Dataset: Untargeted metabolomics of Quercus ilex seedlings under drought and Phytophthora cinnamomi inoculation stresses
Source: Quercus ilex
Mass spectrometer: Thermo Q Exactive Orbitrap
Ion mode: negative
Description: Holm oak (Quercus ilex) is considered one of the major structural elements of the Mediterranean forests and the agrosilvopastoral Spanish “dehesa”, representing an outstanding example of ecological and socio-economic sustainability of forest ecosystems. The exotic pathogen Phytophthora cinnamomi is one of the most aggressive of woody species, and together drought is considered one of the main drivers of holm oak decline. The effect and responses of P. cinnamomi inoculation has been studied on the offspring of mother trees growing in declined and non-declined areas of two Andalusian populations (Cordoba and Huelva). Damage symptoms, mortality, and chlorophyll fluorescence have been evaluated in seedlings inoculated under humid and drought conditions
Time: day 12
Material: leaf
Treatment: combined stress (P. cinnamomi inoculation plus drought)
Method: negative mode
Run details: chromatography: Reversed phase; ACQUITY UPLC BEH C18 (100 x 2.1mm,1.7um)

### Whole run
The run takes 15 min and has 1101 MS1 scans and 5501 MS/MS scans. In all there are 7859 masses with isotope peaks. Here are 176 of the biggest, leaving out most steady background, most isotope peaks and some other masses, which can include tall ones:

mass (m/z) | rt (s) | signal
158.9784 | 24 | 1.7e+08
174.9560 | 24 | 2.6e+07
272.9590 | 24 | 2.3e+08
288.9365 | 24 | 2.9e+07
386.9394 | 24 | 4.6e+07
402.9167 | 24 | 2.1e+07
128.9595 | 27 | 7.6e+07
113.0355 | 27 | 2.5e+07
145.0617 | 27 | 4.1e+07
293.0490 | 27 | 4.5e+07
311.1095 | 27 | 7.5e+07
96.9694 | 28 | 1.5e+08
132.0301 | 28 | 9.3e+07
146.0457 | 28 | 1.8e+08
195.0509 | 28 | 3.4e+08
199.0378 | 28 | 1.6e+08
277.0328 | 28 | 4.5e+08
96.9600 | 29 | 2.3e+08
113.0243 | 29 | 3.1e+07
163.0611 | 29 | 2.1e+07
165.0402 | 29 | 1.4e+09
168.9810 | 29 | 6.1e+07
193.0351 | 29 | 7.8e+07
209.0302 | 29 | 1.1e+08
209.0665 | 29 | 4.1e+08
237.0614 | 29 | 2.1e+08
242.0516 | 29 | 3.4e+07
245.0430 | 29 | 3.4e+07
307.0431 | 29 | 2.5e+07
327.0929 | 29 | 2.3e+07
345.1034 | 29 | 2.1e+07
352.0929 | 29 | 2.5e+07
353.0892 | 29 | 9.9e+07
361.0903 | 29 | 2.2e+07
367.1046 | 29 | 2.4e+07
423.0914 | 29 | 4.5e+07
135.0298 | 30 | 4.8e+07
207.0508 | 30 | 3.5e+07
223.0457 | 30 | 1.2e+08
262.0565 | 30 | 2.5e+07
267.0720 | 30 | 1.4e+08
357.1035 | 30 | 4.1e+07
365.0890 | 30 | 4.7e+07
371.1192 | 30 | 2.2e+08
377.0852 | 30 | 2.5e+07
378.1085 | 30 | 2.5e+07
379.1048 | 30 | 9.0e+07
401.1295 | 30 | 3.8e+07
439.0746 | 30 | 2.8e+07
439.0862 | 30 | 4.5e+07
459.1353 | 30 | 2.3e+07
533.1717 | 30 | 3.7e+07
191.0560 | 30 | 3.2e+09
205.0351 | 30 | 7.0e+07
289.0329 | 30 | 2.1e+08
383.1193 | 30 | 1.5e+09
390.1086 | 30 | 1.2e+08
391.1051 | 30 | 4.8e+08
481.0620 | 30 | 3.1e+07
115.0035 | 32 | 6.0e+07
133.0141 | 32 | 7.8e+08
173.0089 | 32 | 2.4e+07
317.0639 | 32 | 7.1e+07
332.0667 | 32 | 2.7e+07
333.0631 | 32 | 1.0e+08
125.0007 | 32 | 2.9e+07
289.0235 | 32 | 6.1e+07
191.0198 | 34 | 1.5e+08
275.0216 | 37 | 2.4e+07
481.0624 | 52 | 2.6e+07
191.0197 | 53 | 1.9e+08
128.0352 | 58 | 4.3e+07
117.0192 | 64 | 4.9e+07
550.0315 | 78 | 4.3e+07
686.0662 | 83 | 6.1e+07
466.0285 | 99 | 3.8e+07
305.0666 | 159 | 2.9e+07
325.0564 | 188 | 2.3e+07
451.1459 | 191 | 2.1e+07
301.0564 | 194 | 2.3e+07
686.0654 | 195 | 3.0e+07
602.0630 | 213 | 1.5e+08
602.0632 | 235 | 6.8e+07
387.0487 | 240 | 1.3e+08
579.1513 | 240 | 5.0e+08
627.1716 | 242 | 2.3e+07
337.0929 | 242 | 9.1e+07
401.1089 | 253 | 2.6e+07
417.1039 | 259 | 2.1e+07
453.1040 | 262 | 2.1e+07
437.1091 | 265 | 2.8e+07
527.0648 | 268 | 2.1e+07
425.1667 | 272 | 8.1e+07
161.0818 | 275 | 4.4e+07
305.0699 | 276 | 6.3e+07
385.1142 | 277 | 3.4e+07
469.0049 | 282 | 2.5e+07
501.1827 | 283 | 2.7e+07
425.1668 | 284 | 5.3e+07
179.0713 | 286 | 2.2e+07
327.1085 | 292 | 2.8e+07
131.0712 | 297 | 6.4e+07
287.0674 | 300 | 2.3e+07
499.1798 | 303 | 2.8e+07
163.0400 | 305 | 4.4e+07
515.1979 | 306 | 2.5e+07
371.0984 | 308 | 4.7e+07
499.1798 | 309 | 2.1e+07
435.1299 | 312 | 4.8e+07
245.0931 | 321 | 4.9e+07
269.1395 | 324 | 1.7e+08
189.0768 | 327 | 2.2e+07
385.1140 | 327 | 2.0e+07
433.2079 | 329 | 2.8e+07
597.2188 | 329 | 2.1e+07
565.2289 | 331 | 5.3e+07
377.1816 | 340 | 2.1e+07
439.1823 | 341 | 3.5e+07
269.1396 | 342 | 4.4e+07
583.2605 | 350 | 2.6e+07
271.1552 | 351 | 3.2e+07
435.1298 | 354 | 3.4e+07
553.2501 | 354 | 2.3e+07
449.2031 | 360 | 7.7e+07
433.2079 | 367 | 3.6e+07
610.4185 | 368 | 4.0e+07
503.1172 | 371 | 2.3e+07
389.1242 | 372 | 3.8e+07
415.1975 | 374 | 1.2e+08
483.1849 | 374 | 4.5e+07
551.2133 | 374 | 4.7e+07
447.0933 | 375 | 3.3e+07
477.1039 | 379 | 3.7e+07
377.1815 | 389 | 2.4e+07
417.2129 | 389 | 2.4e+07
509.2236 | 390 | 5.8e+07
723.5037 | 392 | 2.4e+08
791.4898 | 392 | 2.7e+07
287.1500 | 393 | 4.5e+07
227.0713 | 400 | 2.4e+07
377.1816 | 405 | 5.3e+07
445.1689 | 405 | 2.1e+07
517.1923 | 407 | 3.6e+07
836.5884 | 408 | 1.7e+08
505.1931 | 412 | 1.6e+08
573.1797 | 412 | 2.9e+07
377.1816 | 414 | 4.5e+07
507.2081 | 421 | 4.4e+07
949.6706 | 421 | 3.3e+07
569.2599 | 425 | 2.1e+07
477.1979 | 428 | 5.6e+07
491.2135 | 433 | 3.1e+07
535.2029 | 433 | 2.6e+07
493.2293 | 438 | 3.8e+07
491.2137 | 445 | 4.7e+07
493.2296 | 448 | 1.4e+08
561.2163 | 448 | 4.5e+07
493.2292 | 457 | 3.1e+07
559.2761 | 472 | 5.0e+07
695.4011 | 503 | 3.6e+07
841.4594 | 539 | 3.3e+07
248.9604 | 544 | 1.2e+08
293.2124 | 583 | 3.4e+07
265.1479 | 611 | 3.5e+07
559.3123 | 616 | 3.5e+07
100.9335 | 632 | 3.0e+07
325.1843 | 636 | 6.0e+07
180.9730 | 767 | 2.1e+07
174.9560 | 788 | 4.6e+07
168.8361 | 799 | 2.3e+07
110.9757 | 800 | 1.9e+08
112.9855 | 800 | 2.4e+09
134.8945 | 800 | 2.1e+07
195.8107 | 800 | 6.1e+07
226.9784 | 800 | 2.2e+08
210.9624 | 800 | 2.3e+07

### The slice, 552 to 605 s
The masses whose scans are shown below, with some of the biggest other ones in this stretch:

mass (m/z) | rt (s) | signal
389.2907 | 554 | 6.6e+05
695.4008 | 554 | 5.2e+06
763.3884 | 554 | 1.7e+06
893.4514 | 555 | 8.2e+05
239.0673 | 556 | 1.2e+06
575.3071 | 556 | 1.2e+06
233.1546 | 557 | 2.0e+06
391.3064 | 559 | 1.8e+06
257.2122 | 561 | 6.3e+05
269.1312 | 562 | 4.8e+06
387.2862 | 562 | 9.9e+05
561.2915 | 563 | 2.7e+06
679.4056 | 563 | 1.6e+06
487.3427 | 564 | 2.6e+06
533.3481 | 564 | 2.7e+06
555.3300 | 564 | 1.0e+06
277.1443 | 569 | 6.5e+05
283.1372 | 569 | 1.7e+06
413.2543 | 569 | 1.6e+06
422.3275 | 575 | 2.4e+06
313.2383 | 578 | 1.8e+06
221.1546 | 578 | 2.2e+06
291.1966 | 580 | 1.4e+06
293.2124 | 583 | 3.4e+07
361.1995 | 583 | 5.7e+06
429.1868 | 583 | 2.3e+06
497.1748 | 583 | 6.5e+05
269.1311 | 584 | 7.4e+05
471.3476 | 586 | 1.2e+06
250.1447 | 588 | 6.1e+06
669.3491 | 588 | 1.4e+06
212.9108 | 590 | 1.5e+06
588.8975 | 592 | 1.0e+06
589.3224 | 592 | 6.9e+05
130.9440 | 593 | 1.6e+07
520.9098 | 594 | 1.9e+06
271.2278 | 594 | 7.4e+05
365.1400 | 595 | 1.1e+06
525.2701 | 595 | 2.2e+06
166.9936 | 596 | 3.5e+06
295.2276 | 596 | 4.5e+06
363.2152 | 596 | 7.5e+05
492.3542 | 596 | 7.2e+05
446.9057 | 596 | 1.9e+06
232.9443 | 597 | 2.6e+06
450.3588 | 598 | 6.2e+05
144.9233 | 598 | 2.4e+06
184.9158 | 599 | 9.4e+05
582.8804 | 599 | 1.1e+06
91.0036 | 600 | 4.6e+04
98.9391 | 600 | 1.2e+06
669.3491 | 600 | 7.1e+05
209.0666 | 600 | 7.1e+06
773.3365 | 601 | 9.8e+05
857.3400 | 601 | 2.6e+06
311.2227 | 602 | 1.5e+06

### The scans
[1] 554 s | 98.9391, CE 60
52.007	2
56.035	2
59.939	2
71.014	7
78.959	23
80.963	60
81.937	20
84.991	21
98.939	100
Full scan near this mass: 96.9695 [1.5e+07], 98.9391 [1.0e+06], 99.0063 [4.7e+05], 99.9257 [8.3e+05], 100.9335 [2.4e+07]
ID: Reads as inorganic or metal-containing ion.

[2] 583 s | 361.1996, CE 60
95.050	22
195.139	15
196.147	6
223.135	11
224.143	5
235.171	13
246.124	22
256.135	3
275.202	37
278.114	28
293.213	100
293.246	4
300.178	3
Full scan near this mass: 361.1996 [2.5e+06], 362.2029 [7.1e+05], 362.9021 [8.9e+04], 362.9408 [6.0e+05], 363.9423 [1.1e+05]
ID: C19H30NaO5-; most likely C18H30O3 as [M-H+HCOONa]-. No structure assigned. Another ion of the same compound would help confirm this.
Annotated peaks:
- m/z 95.050 C6H7O-
- m/z 195.139 C12H19O2-
- m/z 223.135 C13H19O3-
- m/z 235.171 C15H23O2-
- m/z 246.124 C13H19NaO3-•
- m/z 275.202 C18H27O2- (CH3NaO3 lost)
- m/z 278.114 C13H19NaO5-•
- m/z 293.213 C18H29O3- (CHNaO2 lost)

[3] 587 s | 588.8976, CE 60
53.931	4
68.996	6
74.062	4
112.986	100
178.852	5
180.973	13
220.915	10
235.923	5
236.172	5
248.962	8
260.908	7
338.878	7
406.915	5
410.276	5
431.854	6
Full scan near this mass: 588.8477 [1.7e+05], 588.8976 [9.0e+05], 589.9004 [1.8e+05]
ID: Reads as inorganic or metal-containing ion.

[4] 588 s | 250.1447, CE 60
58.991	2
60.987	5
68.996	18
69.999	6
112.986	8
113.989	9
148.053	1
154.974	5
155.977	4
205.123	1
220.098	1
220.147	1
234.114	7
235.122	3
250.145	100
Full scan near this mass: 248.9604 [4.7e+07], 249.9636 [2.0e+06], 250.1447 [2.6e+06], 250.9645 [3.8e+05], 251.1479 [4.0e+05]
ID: Ion formula C14H20NO3-; adduct and structure open.

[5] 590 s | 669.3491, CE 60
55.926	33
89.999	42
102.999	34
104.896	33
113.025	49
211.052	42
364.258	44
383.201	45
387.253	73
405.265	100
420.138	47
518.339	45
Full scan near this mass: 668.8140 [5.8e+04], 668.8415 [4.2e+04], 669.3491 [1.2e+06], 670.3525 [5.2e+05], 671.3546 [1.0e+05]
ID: Ion formula C34H53O13-; adduct and structure open. A better scan would help confirm this. Much of the strong signal is not assigned to this ion.

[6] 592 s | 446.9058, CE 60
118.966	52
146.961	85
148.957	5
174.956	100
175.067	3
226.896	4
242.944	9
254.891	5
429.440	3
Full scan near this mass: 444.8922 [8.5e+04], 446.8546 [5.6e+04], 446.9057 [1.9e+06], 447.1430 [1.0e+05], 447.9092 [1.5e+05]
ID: Reads as inorganic or metal-containing ion.

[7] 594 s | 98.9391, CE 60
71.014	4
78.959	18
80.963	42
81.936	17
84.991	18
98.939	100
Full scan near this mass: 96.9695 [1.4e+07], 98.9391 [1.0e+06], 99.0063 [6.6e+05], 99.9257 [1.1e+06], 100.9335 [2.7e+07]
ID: Reads as inorganic or metal-containing ion.

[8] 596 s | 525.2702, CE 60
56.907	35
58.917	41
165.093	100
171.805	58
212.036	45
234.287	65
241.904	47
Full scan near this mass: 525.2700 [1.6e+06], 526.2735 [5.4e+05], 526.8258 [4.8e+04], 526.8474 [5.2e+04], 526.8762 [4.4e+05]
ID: Ion formula probably C27H41O10-. Much of the strong signal is not assigned to this ion.

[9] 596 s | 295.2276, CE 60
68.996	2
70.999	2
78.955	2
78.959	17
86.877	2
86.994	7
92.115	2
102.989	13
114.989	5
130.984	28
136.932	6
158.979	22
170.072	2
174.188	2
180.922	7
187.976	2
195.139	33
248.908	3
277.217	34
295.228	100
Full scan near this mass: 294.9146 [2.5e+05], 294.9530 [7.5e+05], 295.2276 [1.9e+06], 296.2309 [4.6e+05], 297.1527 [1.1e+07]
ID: C18H31O3-; most likely C18H32O3 as [M-H]-. No structure assigned.

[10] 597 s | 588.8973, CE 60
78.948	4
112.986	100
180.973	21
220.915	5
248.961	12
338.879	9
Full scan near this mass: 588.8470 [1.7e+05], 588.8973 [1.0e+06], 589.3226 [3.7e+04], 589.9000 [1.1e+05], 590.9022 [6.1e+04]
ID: Reads as inorganic or metal-containing ion.

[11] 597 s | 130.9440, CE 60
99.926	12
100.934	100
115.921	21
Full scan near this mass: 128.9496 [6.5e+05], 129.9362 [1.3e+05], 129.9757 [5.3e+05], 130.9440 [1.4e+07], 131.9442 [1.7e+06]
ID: Reads as inorganic or metal-containing ion.

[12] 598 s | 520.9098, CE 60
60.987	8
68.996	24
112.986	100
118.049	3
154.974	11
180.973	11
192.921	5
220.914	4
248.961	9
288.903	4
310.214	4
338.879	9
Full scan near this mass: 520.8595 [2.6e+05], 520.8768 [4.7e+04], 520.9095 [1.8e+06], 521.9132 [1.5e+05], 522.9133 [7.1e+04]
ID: Reads as inorganic or metal-containing ion.

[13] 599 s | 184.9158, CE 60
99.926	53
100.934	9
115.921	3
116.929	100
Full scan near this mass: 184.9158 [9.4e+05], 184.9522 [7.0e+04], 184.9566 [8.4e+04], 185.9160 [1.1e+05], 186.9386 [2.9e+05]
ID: Reads as inorganic or metal-containing ion.

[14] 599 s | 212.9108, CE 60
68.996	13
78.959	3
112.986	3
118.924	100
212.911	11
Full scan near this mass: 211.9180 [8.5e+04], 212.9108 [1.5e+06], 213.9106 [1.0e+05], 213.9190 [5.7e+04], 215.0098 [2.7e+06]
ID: Reads as inorganic or metal-containing ion.

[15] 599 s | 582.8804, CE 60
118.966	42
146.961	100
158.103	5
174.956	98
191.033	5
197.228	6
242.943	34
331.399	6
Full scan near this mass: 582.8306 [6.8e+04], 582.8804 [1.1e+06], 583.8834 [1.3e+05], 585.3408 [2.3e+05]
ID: Reads as inorganic or metal-containing ion.

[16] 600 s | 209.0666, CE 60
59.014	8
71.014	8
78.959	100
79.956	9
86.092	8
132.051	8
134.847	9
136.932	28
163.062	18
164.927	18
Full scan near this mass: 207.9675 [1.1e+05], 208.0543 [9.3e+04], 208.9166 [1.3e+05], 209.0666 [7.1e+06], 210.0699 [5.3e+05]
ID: Ion formula probably C7H13O7-. Much of the strong signal is not assigned to this ion.

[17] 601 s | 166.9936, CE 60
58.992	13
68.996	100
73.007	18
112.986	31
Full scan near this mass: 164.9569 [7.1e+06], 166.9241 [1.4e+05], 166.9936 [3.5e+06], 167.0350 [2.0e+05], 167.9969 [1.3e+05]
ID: Likely Hexafluoro-2-propanol, OC(C(F)(F)F)C(F)(F)F (C3H2F6O, [M-H]-).
Annotated peaks:
- m/z 68.996 CF3- (C2HF3O lost)
Ranked candidates for C3H2F6O [M-H]-:
- Hexafluoro-2-propanol, OC(C(F)(F)F)C(F)(F)F: 72%
- something else: 28%

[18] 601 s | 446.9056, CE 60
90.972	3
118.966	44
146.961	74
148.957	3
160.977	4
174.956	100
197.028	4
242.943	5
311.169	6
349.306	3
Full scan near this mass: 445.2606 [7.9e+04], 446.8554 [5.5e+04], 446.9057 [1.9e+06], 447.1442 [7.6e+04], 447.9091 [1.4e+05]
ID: Reads as inorganic or metal-containing ion.

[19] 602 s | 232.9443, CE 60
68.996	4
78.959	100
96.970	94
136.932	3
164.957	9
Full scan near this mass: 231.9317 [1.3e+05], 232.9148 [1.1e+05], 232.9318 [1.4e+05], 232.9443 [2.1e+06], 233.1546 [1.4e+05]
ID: Reads as inorganic or metal-containing ion.

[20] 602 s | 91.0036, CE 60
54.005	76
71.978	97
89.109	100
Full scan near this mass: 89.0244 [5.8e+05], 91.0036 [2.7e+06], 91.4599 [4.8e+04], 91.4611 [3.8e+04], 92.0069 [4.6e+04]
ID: Ion formula probably C2H3O4-. Much of the strong signal is not assigned to this ion.

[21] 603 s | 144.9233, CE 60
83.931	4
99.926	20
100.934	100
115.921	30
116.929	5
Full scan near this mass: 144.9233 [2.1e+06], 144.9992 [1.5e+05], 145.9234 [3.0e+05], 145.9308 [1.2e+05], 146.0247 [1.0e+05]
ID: Reads as inorganic or metal-containing ion.

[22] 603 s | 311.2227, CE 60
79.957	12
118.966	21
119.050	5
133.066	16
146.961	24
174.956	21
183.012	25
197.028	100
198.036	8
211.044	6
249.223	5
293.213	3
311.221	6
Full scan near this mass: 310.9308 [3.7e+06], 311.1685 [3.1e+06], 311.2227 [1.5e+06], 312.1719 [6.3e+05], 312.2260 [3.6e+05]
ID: Ion formula probably C18H31O4-. Much of the strong signal is not assigned to this ion. The spectrum may be mixed.

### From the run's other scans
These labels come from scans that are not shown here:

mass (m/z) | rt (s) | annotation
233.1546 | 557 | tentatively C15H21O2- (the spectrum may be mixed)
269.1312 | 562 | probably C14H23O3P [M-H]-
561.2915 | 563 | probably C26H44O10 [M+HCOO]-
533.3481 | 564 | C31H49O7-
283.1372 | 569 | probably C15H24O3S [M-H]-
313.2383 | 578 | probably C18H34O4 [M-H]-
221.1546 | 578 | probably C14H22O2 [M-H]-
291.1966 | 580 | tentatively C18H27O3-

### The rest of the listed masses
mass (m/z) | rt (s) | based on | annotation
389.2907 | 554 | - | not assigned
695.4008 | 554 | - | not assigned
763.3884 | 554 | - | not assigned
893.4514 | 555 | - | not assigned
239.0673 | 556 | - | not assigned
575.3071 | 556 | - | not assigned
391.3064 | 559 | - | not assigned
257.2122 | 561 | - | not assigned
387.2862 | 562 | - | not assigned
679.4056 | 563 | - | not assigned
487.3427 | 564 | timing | probably [M-H]- of the molecule that gives 533.3481 (C30H48O5)
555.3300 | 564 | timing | probably [M-H+HCOONa]- of the molecule that gives 533.3481 (C30H48O5)
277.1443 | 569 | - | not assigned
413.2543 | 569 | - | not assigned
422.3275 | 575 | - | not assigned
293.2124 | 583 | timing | probably [M-H]- of the molecule that gives 361.1995 (C18H30O3)
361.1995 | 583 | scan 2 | probably C18H30O3 [M-H+HCOONa]-
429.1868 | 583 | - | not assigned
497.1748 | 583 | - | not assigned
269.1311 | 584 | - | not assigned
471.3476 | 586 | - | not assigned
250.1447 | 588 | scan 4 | probably C14H20NO3-
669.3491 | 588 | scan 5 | probably C34H53O13- (the spectrum may be mixed)
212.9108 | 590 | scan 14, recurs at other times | probably an inorganic or metal-containing ion (perhaps background, or a peak's tail)
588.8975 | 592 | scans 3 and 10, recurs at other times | probably an inorganic or metal-containing ion (perhaps background, or a peak's tail)
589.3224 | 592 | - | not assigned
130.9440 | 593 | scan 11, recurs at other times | probably an inorganic or metal-containing ion (perhaps background, or a peak's tail)
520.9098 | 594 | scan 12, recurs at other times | probably an inorganic or metal-containing ion (perhaps background, or a peak's tail)
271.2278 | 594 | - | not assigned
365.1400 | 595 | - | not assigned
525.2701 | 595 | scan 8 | tentatively C27H41O10- (the spectrum may be mixed)
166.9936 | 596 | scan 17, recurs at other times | likely Hexafluoro-2-propanol, C3H2F6O [M-H]- (perhaps background, or a peak's tail)
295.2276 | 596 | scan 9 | probably C18H32O3 [M-H]-
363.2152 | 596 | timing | probably [M-H+HCOONa]- of the molecule that gives 295.2276 (C18H32O3)
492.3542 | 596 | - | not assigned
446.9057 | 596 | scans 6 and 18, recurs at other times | probably an inorganic or metal-containing ion (perhaps background, or a peak's tail)
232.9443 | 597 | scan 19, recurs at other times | probably an inorganic or metal-containing ion (perhaps background, or a peak's tail)
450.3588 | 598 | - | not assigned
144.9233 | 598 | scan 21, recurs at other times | probably an inorganic or metal-containing ion (perhaps background, or a peak's tail)
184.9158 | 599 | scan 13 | probably an inorganic or metal-containing ion
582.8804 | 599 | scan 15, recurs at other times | probably an inorganic or metal-containing ion (perhaps background, or a peak's tail)
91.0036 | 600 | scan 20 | tentatively C2H3O4- (the spectrum may be mixed)
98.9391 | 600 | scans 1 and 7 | probably an inorganic or metal-containing ion
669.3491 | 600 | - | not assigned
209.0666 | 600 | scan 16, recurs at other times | tentatively C7H13O7- (the spectrum may be mixed) (perhaps background, or a peak's tail)
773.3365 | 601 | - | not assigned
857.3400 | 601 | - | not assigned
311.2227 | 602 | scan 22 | tentatively C18H31O4- (the spectrum may be mixed)

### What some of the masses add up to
- At 564 s, 3 masses probably come from one molecule, C30H48O5: 533.3481 [M+HCOO]-, 487.3427 [M-H]- and 555.3300 [M-H+HCOONa]-.
- At 583 s, 2 masses probably come from one molecule, C18H30O3: 361.1995 [M-H+HCOONa]- and 293.2124 [M-H]-.
- At 596 s, 2 masses probably come from one molecule, C18H32O3: 295.2276 [M-H]- and 363.2152 [M-H+HCOONa]-.